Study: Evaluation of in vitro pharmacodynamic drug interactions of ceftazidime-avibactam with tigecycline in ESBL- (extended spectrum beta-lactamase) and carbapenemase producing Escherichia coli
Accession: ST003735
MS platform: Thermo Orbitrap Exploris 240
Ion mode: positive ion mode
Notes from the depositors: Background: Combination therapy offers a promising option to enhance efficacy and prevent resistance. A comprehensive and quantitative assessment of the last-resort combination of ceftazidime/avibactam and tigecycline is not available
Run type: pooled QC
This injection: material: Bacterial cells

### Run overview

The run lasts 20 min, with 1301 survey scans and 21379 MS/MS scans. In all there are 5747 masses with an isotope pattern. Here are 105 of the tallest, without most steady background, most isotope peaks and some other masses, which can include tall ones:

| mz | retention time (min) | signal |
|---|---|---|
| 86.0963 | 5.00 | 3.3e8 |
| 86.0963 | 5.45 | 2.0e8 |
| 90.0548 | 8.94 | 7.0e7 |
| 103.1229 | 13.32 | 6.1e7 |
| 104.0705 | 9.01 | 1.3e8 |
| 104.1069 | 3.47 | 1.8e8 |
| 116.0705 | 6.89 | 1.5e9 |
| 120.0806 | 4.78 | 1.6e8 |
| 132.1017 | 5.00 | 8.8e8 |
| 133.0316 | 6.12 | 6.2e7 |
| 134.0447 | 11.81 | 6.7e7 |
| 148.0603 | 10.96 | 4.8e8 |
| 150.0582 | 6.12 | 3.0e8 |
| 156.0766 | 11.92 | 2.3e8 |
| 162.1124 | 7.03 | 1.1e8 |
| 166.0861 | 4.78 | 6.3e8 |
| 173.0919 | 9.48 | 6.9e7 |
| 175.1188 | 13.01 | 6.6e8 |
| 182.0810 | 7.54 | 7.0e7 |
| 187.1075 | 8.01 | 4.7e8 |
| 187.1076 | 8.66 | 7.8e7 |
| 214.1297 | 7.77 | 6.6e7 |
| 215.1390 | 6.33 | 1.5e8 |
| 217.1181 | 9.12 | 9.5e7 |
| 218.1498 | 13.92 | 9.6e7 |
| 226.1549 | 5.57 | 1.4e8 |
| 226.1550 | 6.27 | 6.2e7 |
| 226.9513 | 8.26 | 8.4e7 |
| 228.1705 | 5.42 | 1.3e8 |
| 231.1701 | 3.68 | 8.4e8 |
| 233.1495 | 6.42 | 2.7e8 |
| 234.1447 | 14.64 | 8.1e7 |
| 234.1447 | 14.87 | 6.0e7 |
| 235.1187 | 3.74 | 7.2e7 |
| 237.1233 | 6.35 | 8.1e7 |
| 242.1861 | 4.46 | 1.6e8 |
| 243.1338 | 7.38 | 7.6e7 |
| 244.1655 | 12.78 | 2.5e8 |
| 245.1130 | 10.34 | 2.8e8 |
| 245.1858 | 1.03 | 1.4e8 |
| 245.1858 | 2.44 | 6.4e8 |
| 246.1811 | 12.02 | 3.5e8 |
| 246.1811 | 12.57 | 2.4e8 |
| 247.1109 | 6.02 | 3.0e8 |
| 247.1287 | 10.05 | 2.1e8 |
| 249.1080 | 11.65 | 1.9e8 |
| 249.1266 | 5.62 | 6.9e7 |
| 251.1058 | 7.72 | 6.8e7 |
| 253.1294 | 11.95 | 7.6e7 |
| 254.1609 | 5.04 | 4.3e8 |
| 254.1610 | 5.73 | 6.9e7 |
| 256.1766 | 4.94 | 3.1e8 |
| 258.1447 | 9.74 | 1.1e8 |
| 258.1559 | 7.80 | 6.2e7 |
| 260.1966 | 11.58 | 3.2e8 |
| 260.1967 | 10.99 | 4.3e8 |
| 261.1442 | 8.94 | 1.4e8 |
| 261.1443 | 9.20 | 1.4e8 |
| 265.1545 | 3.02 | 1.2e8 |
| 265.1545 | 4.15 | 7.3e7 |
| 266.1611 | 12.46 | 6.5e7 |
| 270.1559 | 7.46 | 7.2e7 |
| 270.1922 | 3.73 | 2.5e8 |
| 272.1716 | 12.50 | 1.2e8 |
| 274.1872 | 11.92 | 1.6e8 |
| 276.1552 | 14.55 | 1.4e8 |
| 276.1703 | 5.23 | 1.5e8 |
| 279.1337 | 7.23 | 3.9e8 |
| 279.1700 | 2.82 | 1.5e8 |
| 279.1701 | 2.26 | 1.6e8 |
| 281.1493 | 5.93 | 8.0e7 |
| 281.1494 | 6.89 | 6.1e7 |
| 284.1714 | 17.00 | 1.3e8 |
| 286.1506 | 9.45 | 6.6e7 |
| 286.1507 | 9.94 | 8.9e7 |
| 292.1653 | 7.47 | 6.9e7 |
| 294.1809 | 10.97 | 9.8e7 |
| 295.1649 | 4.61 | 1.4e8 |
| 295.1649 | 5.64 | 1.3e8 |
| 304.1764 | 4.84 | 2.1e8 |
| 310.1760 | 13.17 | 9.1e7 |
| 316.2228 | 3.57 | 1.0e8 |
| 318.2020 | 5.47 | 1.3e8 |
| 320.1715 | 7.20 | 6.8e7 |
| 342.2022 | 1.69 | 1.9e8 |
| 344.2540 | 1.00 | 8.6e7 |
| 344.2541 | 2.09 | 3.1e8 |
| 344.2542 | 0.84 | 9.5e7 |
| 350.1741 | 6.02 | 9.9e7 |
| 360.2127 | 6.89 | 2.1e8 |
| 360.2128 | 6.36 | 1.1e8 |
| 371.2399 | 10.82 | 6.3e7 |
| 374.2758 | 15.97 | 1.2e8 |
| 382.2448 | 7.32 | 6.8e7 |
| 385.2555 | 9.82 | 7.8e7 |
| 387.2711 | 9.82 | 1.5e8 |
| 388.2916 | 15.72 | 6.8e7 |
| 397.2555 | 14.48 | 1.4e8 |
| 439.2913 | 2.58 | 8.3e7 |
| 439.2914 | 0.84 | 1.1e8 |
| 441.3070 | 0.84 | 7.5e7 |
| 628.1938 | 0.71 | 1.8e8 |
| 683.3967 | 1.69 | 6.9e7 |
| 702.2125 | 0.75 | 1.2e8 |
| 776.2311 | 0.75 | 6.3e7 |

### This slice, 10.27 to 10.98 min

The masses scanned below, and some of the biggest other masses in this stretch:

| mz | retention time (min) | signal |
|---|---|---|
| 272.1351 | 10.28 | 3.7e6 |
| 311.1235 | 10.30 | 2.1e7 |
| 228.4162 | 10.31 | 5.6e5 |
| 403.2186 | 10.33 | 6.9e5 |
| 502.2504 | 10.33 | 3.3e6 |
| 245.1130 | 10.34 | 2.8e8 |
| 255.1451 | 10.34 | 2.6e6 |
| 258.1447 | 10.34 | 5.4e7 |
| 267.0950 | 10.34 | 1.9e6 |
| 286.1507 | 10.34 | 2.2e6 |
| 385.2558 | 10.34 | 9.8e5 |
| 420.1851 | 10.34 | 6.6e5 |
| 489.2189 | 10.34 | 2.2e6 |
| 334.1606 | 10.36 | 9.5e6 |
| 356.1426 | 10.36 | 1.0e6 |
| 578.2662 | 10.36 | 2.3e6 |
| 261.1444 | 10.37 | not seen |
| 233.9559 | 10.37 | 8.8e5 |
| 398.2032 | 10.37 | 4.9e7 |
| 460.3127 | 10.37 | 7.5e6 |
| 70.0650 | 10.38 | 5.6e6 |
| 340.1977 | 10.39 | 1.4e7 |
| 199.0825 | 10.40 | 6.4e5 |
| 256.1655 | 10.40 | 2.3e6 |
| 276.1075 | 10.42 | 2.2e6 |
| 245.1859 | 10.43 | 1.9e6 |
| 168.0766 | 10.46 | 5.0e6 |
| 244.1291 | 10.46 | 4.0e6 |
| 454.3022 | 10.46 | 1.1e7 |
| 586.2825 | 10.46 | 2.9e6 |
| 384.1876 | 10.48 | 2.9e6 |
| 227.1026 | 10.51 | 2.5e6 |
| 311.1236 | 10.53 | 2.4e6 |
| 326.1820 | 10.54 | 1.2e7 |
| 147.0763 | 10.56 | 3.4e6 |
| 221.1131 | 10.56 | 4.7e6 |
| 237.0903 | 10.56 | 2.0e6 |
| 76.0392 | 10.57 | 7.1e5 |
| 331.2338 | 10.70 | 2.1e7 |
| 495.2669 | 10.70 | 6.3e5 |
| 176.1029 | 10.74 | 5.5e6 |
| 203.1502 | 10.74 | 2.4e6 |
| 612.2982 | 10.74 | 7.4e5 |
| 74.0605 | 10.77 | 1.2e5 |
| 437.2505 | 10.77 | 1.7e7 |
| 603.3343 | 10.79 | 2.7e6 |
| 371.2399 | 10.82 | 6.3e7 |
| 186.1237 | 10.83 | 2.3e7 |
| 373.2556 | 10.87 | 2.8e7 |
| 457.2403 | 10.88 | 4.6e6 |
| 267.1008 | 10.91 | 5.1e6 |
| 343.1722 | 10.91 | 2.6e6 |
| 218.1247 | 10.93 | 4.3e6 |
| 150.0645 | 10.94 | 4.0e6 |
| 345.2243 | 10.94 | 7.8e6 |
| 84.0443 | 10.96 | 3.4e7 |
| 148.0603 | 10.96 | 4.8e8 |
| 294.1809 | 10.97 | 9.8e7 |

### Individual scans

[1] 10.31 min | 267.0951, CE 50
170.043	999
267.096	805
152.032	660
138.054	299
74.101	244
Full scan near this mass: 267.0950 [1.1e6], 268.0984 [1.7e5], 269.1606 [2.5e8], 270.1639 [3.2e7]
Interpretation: Ion C10H16N2NaO5+, likely [M+Na]+ of C10H16N2O5; structure open. Likely class: Carboxylic acids and derivatives.
Possible structures for C10H16N2O5 [M+Na]+ (probability): Glu-Pro, NC(CCC(=O)O)C(=O)N1CCCC1C(=O)O 9%; Prolylglutamic acid, O=C(O)CCC(NC(=O)C1CCCN1)C(=O)O 7%; gamma-Glutamylproline, NC(CCC(=O)N1CCCC1C(=O)O)C(=O)O 5%; something else 79%
Peak assignments: 152.032 C5H7NNaO3+ loss of C5H9NO2; 170.043 C5H9NNaO4+ loss of C5H7NO; 267.096 C10H16N2NaO5+ precursor

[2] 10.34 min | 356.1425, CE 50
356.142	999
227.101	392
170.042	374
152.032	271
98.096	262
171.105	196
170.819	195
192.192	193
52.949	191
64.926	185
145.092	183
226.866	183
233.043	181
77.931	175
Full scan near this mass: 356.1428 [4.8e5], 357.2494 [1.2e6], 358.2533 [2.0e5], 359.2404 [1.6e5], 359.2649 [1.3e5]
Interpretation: Ion formula probably C13H23N3NaO7+. This scan alone may not settle the call.
Possible structures for C13H23N3O7 [M+Na]+ (probability): Ser-Val-Glu, CC(C)C(NC(=O)C(N)CO)C(=O)NC(CCC(=O)O)C(=O)O 12%; CNCCCCC(NC(=O)NC(CCC(=O)O)C(=O)O)C(=O)O 3%; something else 85%
Peak assignments: 98.096 C6H12N+; 152.032 C5H7NNaO3+; 170.042 C5H9NNaO4+ loss of C8H14N2O3; 171.105 C12H13N+•; 227.101 C8H16N2NaO4+ loss of C5H7NO3; 356.142 C13H23N3NaO7+ precursor

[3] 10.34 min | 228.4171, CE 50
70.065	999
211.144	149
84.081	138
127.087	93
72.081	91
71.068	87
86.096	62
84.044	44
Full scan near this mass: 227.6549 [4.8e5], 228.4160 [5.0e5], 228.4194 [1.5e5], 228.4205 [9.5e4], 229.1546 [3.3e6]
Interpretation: No formula scored well. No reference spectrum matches. The spectrum may be mixed.

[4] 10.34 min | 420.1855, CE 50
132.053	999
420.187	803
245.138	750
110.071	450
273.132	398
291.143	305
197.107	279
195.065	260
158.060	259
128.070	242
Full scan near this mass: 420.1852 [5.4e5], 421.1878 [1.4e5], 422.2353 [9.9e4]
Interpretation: Ion C17H27N5NaO6+, likely [M+Na]+ of C17H27N5O6; structure open. Likely class: Polypeptides. Another ion of the same compound would help confirm this.
Peak assignments: 110.071 C5H8N3+; 128.070 C6H10NO2+; 132.053 C5H7N3Na+; 158.060 C10H8NO+; 197.107 C13H13N2+; 291.143 C12H20N4NaO3+ loss of C5H7NO3; 420.187 C17H27N5NaO6+ precursor

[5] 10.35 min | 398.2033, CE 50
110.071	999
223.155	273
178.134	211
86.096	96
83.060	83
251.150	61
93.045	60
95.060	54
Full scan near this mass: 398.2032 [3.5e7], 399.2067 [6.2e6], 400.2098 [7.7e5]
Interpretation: Comes out with scan 4, and together they fit one molecule, C17H27N5O6, as [M+Na]+ there and [M+H]+ here. Tentatively CCC(C)C(NC(=O)C(N)Cc1cnc[nH]1)C(=O)NC(CCC(=O)O)C(=O)O or a related isomer (C17H27N5O6, [M+H]+). Likely class: Polypeptides.
Possible structures for C17H27N5O6 [M+H]+ (probability): CCC(C)C(NC(=O)C(N)Cc1cnc[nH]1)C(=O)NC(CCC(=O)O)C(=O)O 40%; CC(C)CC(NC(=O)C(N)Cc1cnc[nH]1)C(=O)NC(CCC(=O)O)C(=O)O 8%; something else 52%
Peak assignments: 83.060 C4H7N2+; 86.096 C5H12N+; 93.045 C5H5N2+; 95.060 C5H7N2+; 110.071 C5H8N3+; 178.134 C10H16N3+; 223.155 C11H19N4O+ loss of C6H9NO5; 251.150 C12H19N4O2+ loss of C5H9NO4

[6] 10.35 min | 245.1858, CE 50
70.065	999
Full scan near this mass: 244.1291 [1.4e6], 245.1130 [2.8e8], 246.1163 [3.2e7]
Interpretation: Ion C12H25N2O3+, likely [M+H]+ of C12H24N2O3; structure open. Likely class: Carboxylic acids and derivatives. This scan alone may not settle the call. The spectrum may be mixed.
Peak assignments: 70.065 C4H8N+ loss of C8H17NO3

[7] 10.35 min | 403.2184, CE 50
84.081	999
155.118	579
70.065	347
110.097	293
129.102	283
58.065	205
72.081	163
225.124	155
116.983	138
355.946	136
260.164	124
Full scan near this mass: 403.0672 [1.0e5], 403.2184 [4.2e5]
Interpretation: Ion C17H31N4O7+, likely [M+H]+ of C17H30N4O7; structure open. This scan alone may not settle the call.
Peak assignments: 58.065 C3H8N+; 70.065 C4H8N+; 72.081 C4H10N+; 84.081 C5H10N+; 110.097 C7H12N+; 129.102 C6H13N2O+; 155.118 C8H15N2O+; 225.124 C11H17N2O3+ loss of C6H14N2O4; 260.164 C16H22NO2+

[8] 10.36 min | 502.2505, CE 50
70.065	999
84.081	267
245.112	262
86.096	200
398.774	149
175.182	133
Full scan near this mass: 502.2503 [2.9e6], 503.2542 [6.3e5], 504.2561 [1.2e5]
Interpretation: Ion C21H36N5O9+, likely [M+H]+ of C21H35N5O9; structure open. Likely class: Polypeptides.
Peak assignments: 70.065 C4H8N+; 84.081 C5H10N+; 86.096 C5H12N+; 245.112 C8H15N5O4+•

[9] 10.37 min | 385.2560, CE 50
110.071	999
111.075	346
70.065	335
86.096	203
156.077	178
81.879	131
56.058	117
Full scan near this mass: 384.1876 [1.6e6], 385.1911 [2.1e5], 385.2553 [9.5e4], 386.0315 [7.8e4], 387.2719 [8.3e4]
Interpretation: Ion C17H33N6O4+, likely [M+H]+ of C17H32N6O4; structure open. The spectrum may be mixed.
Peak assignments: 70.065 C4H8N+; 86.096 C5H12N+; 110.071 C5H8N3+; 156.077 C6H10N3O2+

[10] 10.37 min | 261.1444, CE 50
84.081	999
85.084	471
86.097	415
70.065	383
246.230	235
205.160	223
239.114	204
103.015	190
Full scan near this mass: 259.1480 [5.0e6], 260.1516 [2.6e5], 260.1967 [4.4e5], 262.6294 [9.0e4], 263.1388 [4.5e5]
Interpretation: Tentatively Leu-Glu, CC(C)CC(N)C(=O)NC(CCC(=O)O)C(=O)O or a related isomer (C11H20N2O5, [M+H]+). Likely class: Carboxylic acids and derivatives.
Peak assignments: 70.065 C4H8N+ loss of C7H13NO5; 84.081 C5H10N+ loss of C6H11NO5; 86.097 C5H12N+ loss of C6H9NO5; 103.015 C2H3N2O3+ loss of C9H18O2

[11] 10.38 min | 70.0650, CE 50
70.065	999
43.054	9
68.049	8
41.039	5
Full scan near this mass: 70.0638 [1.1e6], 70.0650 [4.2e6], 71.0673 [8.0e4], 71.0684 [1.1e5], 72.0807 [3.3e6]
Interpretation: Composition C4H8N+; not identified further. Possibly formed in the source.
Peak assignments: 41.039 C3H5+ loss of CH3N; 43.054 C3H7+ loss of HCN; 70.065 C4H8N+ precursor

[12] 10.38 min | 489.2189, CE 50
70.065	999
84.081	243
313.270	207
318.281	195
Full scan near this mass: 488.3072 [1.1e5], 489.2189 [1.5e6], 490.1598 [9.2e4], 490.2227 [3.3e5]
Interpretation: Ion C20H33N4O10+, likely [2M+H]+ of C10H16N2O5; structure open. Likely class: Carboxylic acids and derivatives. Another ion of the same compound would help confirm this.
Peak assignments: 70.065 C4H8N+; 84.081 C5H10N+

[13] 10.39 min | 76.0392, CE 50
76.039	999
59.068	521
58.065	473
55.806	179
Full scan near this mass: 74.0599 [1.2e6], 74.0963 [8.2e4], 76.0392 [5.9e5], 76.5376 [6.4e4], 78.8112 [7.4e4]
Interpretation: Ion formula probably C2H6NO2+.

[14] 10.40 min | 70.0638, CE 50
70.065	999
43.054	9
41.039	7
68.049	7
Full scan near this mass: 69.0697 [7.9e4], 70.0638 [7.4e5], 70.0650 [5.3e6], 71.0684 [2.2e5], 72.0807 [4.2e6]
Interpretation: Ion formula probably C4H8N+.
Peak assignments: 41.039 C3H5+ loss of CH3N; 43.054 C3H7+ loss of HCN; 70.065 C4H8N+ precursor

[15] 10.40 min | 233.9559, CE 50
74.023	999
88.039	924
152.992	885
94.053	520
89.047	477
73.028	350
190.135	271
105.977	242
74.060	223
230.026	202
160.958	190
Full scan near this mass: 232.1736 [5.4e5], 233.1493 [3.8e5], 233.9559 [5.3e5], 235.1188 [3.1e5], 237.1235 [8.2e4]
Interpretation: No formula scored well. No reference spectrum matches.

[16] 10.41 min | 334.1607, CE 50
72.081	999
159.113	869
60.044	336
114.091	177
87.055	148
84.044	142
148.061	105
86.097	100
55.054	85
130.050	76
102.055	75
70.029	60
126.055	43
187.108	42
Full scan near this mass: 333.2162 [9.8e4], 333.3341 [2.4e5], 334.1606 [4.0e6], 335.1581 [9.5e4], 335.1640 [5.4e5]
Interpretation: Tentatively Ser-Val-Glu, CC(C)C(NC(=O)C(N)CO)C(=O)NC(CCC(=O)O)C(=O)O or a related isomer (C13H23N3O7, [M+H]+). Likely class: Polypeptides.
Peak assignments: 55.054 C4H7+; 60.044 C2H6NO+; 70.029 C3H4NO+; 72.081 C4H10N+; 84.044 C4H6NO+; 86.097 C5H12N+; 87.055 C3H7N2O+; 102.055 C4H8NO2+; 114.091 C6H12NO+; 126.055 C6H8NO2+; 130.050 C5H8NO3+; 148.061 C5H10NO4+ loss of C8H14N2O3; 159.113 C7H15N2O2+ loss of C6H9NO5; 187.108 C8H15N2O3+ loss of C5H9NO4

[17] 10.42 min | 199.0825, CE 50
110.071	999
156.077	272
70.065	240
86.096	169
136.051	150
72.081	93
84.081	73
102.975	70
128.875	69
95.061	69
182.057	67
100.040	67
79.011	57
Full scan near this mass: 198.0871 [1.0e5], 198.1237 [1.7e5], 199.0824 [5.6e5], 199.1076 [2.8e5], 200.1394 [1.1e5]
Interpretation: Tentatively 2-(carbamoylamino)-3-(1H-imidazol-5-yl)propanoic acid, NC(=O)NC(Cc1cnc[nH]1)C(=O)O (C7H10N4O3, [M+H]+). Likely class: Carboxylic acids and derivatives.
Possible structures for C7H10N4O3 [M+H]+ (probability): 2-(carbamoylamino)-3-(1H-imidazol-5-yl)propanoic acid, NC(=O)NC(Cc1cnc[nH]1)C(=O)O 67%; something else 33%
Peak assignments: 70.065 C4H8N+ loss of C3H3N3O3; 72.081 C4H10N+ loss of C3HN3O3; 84.081 C5H10N+ loss of C2HN3O3; 95.061 C5H7N2+ loss of C2H4N2O3; 100.040 C4H6NO2+ loss of C3H5N3O; 110.071 C5H8N3+ loss of C2H3NO3; 136.051 C6H6N3O+ loss of CH5NO2; 156.077 C6H10N3O2+ loss of HNCO; 182.057 C7H8N3O3+ loss of NH3

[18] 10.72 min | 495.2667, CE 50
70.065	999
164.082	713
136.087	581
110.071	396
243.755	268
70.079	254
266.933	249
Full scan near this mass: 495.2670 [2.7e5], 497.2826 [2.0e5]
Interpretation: Small ions: 136.087 C7H10N3+, 110.071 C5H8N3+, 70.065 C4H8N+. Possible markers: 110.071 (histidine immonium), 70.065 (proline immonium). No formula scored well. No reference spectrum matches.

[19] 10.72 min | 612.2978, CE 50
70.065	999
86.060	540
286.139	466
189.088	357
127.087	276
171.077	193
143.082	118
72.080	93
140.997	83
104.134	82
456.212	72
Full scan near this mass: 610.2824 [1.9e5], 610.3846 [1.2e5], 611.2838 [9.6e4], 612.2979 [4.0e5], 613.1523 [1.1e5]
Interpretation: Ion formula probably C26H42N7O10+.
Peak assignments: 70.065 C4H8N+; 72.080 C4H10N+; 86.060 C4H8NO+; 127.087 C6H11N2O+; 143.082 C6H11N2O2+; 171.077 C7H11N2O3+; 286.139 C12H20N3O5+; 456.212 C24H30N3O6+

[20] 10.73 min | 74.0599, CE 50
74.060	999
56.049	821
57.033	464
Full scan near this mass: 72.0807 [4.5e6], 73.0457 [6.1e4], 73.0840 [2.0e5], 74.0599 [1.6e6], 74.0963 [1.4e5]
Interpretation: Ion C3H8NO+, likely [M+H]+ of C3H7NO; structure open.
Possible structures for C3H7NO [M+H]+ (probability): 2-aminoprop-2-en-1-ol, C=C(N)CO 28%; Propanamide, CCC(N)=O 15%; Aminoacetone, CC(=O)CN 11%; N-Methylacetamide, CNC(C)=O 10%; something else 36%
Peak assignments: 56.049 C3H6N+ loss of H2O; 57.033 C3H5O+ loss of NH3; 74.060 C3H8NO+ precursor

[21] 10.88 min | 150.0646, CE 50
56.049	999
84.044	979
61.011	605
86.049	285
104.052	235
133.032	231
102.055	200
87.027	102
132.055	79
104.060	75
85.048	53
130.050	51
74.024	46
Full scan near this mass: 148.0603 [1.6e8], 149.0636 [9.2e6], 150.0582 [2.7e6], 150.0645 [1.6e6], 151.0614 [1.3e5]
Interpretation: Small ions: 102.055 C4H8NO2+, 84.044 C4H6NO+, 56.049 C3H6N+. Possible markers: 84.044 (glutamate or glutamine fragment). No formula scored well. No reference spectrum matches. The spectrum may be mixed.

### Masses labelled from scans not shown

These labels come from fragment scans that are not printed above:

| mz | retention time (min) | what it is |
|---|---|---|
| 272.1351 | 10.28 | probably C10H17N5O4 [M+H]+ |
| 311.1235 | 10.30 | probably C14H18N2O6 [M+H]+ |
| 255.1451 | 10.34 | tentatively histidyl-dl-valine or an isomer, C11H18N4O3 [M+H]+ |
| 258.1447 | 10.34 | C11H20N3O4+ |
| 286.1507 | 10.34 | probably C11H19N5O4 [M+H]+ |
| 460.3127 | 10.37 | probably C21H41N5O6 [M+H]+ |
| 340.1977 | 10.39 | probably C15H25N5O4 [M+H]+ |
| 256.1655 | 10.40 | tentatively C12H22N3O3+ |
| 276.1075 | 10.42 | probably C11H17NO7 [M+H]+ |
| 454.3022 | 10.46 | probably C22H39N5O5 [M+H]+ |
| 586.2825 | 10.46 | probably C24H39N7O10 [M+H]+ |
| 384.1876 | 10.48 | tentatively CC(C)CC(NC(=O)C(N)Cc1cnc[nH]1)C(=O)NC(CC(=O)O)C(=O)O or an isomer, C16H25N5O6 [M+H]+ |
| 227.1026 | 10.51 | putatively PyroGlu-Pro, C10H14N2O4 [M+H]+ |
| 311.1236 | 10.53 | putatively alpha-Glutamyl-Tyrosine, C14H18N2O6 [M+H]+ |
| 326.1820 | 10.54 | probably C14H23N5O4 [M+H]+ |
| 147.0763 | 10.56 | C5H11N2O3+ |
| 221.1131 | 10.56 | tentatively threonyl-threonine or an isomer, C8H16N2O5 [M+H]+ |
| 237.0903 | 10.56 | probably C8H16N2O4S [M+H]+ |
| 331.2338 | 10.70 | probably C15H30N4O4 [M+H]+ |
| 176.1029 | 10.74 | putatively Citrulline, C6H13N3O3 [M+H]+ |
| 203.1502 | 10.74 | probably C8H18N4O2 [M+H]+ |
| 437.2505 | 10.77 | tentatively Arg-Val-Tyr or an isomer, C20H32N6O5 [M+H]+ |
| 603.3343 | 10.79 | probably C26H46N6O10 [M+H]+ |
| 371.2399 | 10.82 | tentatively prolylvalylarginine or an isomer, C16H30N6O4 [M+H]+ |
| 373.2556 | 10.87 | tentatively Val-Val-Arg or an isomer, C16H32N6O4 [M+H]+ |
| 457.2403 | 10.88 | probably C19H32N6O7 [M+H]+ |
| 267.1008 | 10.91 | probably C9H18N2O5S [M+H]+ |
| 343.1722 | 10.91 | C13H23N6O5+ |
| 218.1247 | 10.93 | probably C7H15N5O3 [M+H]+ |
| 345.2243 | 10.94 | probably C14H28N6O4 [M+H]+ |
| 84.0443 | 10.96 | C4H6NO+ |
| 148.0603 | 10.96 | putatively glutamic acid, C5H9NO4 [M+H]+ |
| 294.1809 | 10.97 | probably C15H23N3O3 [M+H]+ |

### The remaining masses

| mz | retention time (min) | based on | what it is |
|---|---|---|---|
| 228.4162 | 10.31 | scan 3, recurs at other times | unassigned (perhaps background, or a peak's tail) |
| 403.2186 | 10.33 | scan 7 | probably C17H30N4O7 [M+H]+ |
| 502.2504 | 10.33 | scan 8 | probably C21H35N5O9 [M+H]+ |
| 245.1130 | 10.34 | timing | probably [M+H]+ of the molecule that gives 267.0950 (C10H16N2O5) |
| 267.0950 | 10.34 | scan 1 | probably C10H16N2O5 [M+Na]+ |
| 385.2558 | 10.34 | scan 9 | probably C17H32N6O4 [M+H]+ (the spectrum may be mixed) |
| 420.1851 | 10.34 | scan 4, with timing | probably [M+Na]+ of the molecule that gives 398.2032 (C17H27N5O6) |
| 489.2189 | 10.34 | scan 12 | probably C10H16N2O5 [2M+H]+ |
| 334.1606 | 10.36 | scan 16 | tentatively Ser-Val-Glu or an isomer, C13H23N3O7 [M+H]+ |
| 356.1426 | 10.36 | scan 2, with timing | probably [M+Na]+ of the molecule that gives 334.1606 (tentatively Ser-Val-Glu or an isomer) |
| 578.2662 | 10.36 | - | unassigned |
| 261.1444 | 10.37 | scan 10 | tentatively Leu-Glu or an isomer, C11H20N2O5 [M+H]+ (not in the survey scan, so doubtful) |
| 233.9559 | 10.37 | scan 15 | unassigned |
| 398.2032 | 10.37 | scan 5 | tentatively CCC(C)C(NC(=O)C(N)Cc1cnc[nH]1)C(=O)NC(CCC(=O)O)C(=O)O or an isomer, C17H27N5O6 [M+H]+ |
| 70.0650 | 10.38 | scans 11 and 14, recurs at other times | C4H8N+ (perhaps background, or a peak's tail) |
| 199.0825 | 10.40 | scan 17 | tentatively 2-(carbamoylamino)-3-(1H-imidazol-5-yl)propanoic acid, C7H10N4O3 [M+H]+ |
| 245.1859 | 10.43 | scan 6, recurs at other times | probably C12H24N2O3 [M+H]+ (the spectrum may be mixed) (perhaps background, or a peak's tail) |
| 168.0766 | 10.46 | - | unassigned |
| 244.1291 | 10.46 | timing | probably [M+NH4]+ of the molecule that gives 227.1026 (putatively PyroGlu-Pro) |
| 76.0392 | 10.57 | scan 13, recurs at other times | tentatively C2H6NO2+ (perhaps background, or a peak's tail) |
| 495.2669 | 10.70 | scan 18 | unassigned |
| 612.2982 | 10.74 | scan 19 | tentatively C26H42N7O10+ |
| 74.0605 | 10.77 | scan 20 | probably C3H7NO [M+H]+ |
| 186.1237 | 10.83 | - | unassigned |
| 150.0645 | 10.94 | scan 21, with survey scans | probably an isotope peak of 148.0603 |

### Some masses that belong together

- At 10.34 min, 2 masses probably come from one molecule, C10H16N2O5: 267.0950 [M+Na]+ and 245.1130 [M+H]+.
- At 10.36 min, 2 masses probably come from one molecule, tentatively Ser-Val-Glu or an isomer (C13H23N3O7): 334.1606 [M+H]+ and 356.1426 [M+Na]+.
- At 10.37 min, 2 masses probably come from one molecule, tentatively CCC(C)C(NC(=O)C(N)Cc1cnc[nH]1)C(=O)NC(CCC(=O)O)C(=O)O or an isomer (C17H27N5O6): 398.2032 [M+H]+ and 420.1851 [M+Na]+.
- At 10.51 min, 2 masses probably come from one molecule, putatively PyroGlu-Pro (C10H14N2O4): 227.1026 [M+H]+ and 244.1291 [M+NH4]+.